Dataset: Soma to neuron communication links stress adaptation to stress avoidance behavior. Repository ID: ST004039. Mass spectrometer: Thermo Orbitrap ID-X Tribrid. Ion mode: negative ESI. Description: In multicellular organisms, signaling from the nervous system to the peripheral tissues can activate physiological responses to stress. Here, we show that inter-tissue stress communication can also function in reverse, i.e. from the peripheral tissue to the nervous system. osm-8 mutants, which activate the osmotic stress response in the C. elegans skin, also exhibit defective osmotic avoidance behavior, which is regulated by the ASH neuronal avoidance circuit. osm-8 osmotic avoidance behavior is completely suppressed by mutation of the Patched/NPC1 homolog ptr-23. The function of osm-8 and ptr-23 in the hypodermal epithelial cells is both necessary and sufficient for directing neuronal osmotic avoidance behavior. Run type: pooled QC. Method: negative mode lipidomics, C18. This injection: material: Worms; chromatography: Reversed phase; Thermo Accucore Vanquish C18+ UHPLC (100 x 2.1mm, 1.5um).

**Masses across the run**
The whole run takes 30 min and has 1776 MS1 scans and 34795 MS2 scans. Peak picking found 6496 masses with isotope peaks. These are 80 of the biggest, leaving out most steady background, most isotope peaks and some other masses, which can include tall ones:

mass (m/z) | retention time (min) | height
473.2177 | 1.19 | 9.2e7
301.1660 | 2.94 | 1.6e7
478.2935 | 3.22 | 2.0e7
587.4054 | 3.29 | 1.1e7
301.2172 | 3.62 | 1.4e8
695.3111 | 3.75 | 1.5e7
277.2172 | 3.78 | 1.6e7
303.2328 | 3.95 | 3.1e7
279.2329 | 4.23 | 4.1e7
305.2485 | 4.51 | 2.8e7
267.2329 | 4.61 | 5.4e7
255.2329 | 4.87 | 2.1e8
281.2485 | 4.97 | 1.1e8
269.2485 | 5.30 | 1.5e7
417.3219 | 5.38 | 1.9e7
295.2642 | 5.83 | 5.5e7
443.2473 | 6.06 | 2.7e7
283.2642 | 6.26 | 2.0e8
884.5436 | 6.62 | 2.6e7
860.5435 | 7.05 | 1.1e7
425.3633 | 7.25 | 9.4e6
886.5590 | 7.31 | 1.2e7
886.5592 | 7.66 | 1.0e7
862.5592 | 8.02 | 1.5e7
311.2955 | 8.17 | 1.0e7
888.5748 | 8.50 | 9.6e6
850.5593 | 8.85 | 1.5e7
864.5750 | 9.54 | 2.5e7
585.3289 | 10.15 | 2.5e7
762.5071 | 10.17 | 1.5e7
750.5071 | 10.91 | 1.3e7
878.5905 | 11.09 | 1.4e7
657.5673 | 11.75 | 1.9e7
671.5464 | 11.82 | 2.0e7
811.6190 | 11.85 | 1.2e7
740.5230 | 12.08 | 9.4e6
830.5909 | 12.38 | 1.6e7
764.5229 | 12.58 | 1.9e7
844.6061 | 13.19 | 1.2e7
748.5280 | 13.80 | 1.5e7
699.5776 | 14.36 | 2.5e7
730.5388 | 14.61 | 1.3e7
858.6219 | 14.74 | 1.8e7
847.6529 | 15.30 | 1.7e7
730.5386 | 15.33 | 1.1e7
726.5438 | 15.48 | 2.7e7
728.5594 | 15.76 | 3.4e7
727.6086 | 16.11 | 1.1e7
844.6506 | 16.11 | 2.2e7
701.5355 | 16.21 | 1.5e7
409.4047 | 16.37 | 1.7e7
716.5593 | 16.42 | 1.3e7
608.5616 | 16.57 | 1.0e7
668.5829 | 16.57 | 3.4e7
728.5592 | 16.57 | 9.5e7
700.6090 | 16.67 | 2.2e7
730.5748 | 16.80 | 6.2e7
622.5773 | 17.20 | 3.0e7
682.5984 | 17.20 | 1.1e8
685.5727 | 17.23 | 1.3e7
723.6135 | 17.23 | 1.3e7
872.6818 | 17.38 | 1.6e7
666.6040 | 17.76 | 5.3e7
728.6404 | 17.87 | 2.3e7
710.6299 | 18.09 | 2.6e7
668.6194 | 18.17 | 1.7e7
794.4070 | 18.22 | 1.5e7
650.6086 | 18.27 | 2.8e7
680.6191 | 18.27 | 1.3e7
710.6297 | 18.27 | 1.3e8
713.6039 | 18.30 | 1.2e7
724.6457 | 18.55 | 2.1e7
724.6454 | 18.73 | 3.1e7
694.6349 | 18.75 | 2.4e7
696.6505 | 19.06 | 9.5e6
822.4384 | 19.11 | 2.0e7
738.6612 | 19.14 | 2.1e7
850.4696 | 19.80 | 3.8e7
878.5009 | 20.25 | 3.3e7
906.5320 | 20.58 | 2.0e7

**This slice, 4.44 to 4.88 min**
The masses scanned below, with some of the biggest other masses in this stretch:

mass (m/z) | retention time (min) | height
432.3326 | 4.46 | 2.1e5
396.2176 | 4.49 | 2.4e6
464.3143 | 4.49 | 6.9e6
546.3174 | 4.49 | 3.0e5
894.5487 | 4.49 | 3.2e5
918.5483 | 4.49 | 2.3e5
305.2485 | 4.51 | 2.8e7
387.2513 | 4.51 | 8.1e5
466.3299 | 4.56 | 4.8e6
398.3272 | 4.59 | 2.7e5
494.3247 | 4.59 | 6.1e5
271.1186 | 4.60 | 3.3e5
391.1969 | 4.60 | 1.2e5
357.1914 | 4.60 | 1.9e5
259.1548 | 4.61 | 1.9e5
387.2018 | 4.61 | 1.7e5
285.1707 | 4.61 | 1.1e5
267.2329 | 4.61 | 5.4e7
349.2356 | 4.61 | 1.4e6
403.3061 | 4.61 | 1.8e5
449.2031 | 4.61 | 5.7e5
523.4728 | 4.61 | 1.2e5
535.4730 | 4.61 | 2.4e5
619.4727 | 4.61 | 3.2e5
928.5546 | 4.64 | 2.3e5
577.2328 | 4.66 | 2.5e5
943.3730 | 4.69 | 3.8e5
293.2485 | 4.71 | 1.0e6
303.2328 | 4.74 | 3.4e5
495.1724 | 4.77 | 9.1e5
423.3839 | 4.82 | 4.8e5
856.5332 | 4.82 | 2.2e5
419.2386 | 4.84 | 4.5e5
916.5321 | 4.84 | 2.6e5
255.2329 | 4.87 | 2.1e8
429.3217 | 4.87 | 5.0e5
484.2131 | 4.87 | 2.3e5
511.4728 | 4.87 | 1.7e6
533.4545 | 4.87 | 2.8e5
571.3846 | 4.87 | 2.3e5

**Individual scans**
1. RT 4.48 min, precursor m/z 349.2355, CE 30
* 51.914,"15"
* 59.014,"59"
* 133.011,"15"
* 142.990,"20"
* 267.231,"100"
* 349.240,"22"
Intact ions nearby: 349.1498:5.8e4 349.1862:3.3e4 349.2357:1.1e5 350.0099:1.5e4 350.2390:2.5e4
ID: Composition C19H34NaO4-; not identified further. This ion alone may not settle the call. (p = 0.93).
Peaks: m/z 59.014 C2H3O2-; m/z 267.231 C15H32NaO2- loss of C4H2O2; m/z 349.240 C19H34NaO4- precursor

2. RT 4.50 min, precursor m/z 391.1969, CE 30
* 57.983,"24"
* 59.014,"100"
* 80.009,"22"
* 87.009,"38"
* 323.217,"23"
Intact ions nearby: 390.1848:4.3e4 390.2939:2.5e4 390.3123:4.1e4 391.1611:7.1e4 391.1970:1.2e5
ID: Composition C18H31O9-; not identified further. (p = 0.96).
Peaks: m/z 59.014 C2H3O2-; m/z 87.009 C3H3O3-

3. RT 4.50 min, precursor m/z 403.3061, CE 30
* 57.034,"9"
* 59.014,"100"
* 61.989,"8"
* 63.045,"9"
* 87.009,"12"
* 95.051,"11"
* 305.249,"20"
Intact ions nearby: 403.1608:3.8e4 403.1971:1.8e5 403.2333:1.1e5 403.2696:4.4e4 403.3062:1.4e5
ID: Ion formula probably C22H43O6-. This scan alone may not settle the call. (p = 0.86) The spectrum may be mixed.
Peaks: m/z 57.034 C3H5O-; m/z 59.014 C2H3O2-; m/z 63.045 C2H7O2-; m/z 87.009 C3H3O3-; m/z 95.051 C6H7O-; m/z 305.249 C20H33O2-

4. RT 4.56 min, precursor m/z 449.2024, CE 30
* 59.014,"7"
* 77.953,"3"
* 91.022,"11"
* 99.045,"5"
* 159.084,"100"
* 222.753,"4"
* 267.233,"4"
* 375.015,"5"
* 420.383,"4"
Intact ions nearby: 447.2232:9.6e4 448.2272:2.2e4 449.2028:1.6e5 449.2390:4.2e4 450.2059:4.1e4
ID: Ion formula probably C20H33O11-. This ion alone may not settle the call. Much of the strong signal is not assigned to this ion.

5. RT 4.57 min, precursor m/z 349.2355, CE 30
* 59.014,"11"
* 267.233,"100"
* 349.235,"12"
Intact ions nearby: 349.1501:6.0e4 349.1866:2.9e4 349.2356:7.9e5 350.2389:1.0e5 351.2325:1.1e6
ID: Composition C19H34NaO4-; not identified further. This ion alone may not settle the call. (p = 0.93).
Peaks: m/z 59.014 C2H3O2-; m/z 267.233 C17H31O2- loss of C2H3NaO2; m/z 349.235 C19H34NaO4- precursor

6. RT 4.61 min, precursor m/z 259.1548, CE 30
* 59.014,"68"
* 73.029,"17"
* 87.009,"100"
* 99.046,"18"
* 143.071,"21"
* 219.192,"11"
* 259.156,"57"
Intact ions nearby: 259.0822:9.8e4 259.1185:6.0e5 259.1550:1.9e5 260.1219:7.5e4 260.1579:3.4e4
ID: Composition C13H23O5-; not identified further. (p = 1.00).
Peaks: m/z 59.014 C2H3O2-; m/z 73.029 C3H5O2- loss of C10H18O3; m/z 87.009 C3H3O3- loss of C10H20O2; m/z 99.046 C5H7O2- loss of C8H16O3; m/z 143.071 C7H11O3- loss of C6H12O2; m/z 259.156 C13H23O5- precursor

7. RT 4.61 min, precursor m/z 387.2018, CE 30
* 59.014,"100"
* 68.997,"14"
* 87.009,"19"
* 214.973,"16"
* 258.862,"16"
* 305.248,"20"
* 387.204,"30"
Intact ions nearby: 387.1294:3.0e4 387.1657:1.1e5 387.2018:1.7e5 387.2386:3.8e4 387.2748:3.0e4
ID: Composition C19H31O8-; not identified further. This scan alone may not settle the call. (p = 0.98) The spectrum may be mixed.
Peaks: m/z 59.014 C2H3O2-; m/z 87.009 C3H3O3-; m/z 387.204 C19H31O8- precursor

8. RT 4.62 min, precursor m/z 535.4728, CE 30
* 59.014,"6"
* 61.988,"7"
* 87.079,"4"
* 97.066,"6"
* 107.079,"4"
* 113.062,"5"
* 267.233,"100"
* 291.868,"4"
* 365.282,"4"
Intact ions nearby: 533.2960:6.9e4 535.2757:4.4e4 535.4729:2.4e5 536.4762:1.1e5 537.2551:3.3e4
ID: Composition C34H63O4-; not identified further. (p = 0.98). Likely class: Fatty Acyls.
Peaks: m/z 59.014 C2H3O2-; m/z 97.066 C6H9O-; m/z 267.233 C17H31O2-

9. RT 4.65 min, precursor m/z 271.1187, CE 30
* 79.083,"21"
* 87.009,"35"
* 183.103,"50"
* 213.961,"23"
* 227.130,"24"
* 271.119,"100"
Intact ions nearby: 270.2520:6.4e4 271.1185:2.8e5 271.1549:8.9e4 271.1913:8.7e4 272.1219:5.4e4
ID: Ion formula probably C13H19O6-. (p = 0.79).
Peaks: m/z 87.009 C3H3O3- loss of C10H16O3; m/z 183.103 C10H15O3- loss of C3H4O3; m/z 227.130 C12H19O4- loss of CO2; m/z 271.119 C13H19O6- precursor

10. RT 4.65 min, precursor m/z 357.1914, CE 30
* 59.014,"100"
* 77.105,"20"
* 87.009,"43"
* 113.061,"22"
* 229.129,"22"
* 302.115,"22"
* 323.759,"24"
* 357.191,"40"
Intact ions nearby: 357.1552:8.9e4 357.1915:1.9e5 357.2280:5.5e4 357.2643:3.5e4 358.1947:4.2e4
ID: Composition C18H29O7-; not identified further. (p = 0.99).
Peaks: m/z 59.014 C2H3O2-; m/z 87.009 C3H3O3-; m/z 113.061 C6H9O2-; m/z 357.191 C18H29O7- precursor

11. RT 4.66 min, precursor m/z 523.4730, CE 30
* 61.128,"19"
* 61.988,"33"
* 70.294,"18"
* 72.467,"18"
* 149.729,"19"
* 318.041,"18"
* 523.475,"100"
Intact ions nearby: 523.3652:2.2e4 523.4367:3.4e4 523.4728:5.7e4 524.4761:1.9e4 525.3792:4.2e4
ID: Ion formula probably C33H63O4-. This scan alone may not settle the call. Much of the strong signal is not assigned to this ion.

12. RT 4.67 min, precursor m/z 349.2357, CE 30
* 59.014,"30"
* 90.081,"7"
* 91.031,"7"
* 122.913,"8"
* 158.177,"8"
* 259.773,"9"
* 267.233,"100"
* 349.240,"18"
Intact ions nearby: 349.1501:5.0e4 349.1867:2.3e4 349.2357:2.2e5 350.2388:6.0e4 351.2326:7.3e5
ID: Composition C19H34NaO4-; not identified further. This ion alone may not settle the call. (p = 0.97).
Peaks: m/z 59.014 C2H3O2-; m/z 267.233 C17H31O2- loss of C2H3NaO2; m/z 349.240 C19H34NaO4- precursor

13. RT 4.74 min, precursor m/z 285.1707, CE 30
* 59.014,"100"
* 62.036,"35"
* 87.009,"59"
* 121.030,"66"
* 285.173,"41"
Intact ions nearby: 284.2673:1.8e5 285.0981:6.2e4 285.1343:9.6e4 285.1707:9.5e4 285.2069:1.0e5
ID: Ion formula probably C15H25O5-. (p = 0.64) The spectrum may be mixed.
Peaks: m/z 59.014 C2H3O2-; m/z 87.009 C3H3O3- loss of C12H22O2; m/z 121.030 C7H5O2-; m/z 285.173 C15H25O5- precursor

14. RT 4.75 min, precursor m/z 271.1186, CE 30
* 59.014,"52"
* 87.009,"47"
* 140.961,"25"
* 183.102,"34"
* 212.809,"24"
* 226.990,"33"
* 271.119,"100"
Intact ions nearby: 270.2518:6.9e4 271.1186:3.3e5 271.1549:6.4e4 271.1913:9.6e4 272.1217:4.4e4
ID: Ion formula probably C13H19O6-. (p = 0.65).
Peaks: m/z 59.014 C2H3O2-; m/z 87.009 C3H3O3- loss of C10H16O3; m/z 183.102 C10H15O3- loss of C3H4O3; m/z 271.119 C13H19O6- precursor

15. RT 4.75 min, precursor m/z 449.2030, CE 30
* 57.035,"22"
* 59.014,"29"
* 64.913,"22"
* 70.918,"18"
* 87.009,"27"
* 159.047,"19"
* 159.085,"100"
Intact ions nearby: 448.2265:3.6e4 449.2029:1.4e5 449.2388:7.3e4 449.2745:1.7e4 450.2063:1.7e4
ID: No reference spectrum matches. Formula: undetermined.

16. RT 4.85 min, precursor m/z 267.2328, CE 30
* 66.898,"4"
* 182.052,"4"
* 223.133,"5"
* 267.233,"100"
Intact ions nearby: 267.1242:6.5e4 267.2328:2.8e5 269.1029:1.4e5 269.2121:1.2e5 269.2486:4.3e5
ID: Composition C17H31O2-; not identified further. This scan alone may not settle the call.

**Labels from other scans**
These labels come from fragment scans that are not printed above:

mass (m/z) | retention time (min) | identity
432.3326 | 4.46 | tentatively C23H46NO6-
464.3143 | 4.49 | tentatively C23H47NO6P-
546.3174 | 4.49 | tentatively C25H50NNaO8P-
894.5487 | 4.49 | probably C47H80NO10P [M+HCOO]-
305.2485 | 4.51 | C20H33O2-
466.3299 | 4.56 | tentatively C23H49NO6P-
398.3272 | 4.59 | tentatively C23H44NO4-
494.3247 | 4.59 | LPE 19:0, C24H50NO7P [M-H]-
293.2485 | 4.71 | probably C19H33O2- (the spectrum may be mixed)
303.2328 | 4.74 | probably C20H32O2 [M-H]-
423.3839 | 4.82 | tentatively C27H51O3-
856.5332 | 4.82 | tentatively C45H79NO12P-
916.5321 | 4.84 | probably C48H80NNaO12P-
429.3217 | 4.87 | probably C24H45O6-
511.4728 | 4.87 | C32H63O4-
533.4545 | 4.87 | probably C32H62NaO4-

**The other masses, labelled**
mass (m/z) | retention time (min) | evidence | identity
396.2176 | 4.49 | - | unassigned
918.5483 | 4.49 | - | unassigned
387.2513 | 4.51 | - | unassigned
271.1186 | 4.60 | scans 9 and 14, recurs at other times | tentatively C13H19O6- (perhaps background, or a peak's tail)
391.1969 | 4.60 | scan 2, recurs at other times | C18H31O9- (perhaps background, or a peak's tail)
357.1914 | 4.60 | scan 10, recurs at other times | C18H29O7- (perhaps background, or a peak's tail)
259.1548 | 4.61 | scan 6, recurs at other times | C13H23O5- (perhaps background, or a peak's tail)
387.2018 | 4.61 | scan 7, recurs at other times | probably C19H31O8- (the spectrum may be mixed) (perhaps background, or a peak's tail)
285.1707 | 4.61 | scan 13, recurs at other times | tentatively C15H25O5- (the spectrum may be mixed) (perhaps background, or a peak's tail)
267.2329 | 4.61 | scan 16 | probably C17H31O2-, which with 349.2356 and 535.4730 fits [M-H]- of C17H32O2
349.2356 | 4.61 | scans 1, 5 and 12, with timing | probably [M-H+CH3COONa]- of the molecule that gives 267.2329 (C17H32O2)
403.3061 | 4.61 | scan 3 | tentatively C22H43O6- (the spectrum may be mixed)
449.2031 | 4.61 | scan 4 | tentatively C20H33O11- (the spectrum may be mixed)
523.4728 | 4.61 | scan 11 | tentatively C33H63O4- (the spectrum may be mixed)
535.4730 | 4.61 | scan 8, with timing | probably [2M-H]- of the molecule that gives 267.2329 (C17H32O2)
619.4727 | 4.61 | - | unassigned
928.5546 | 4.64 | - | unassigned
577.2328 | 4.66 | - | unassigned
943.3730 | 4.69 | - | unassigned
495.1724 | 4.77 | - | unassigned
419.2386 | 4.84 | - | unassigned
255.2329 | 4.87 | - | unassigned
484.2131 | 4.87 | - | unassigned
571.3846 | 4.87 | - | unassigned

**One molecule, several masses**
- At 4.61 min, 3 masses probably come from one molecule, C17H32O2: 267.2329 [M-H]-, 349.2356 [M-H+CH3COONa]- and 535.4730 [2M-H]-.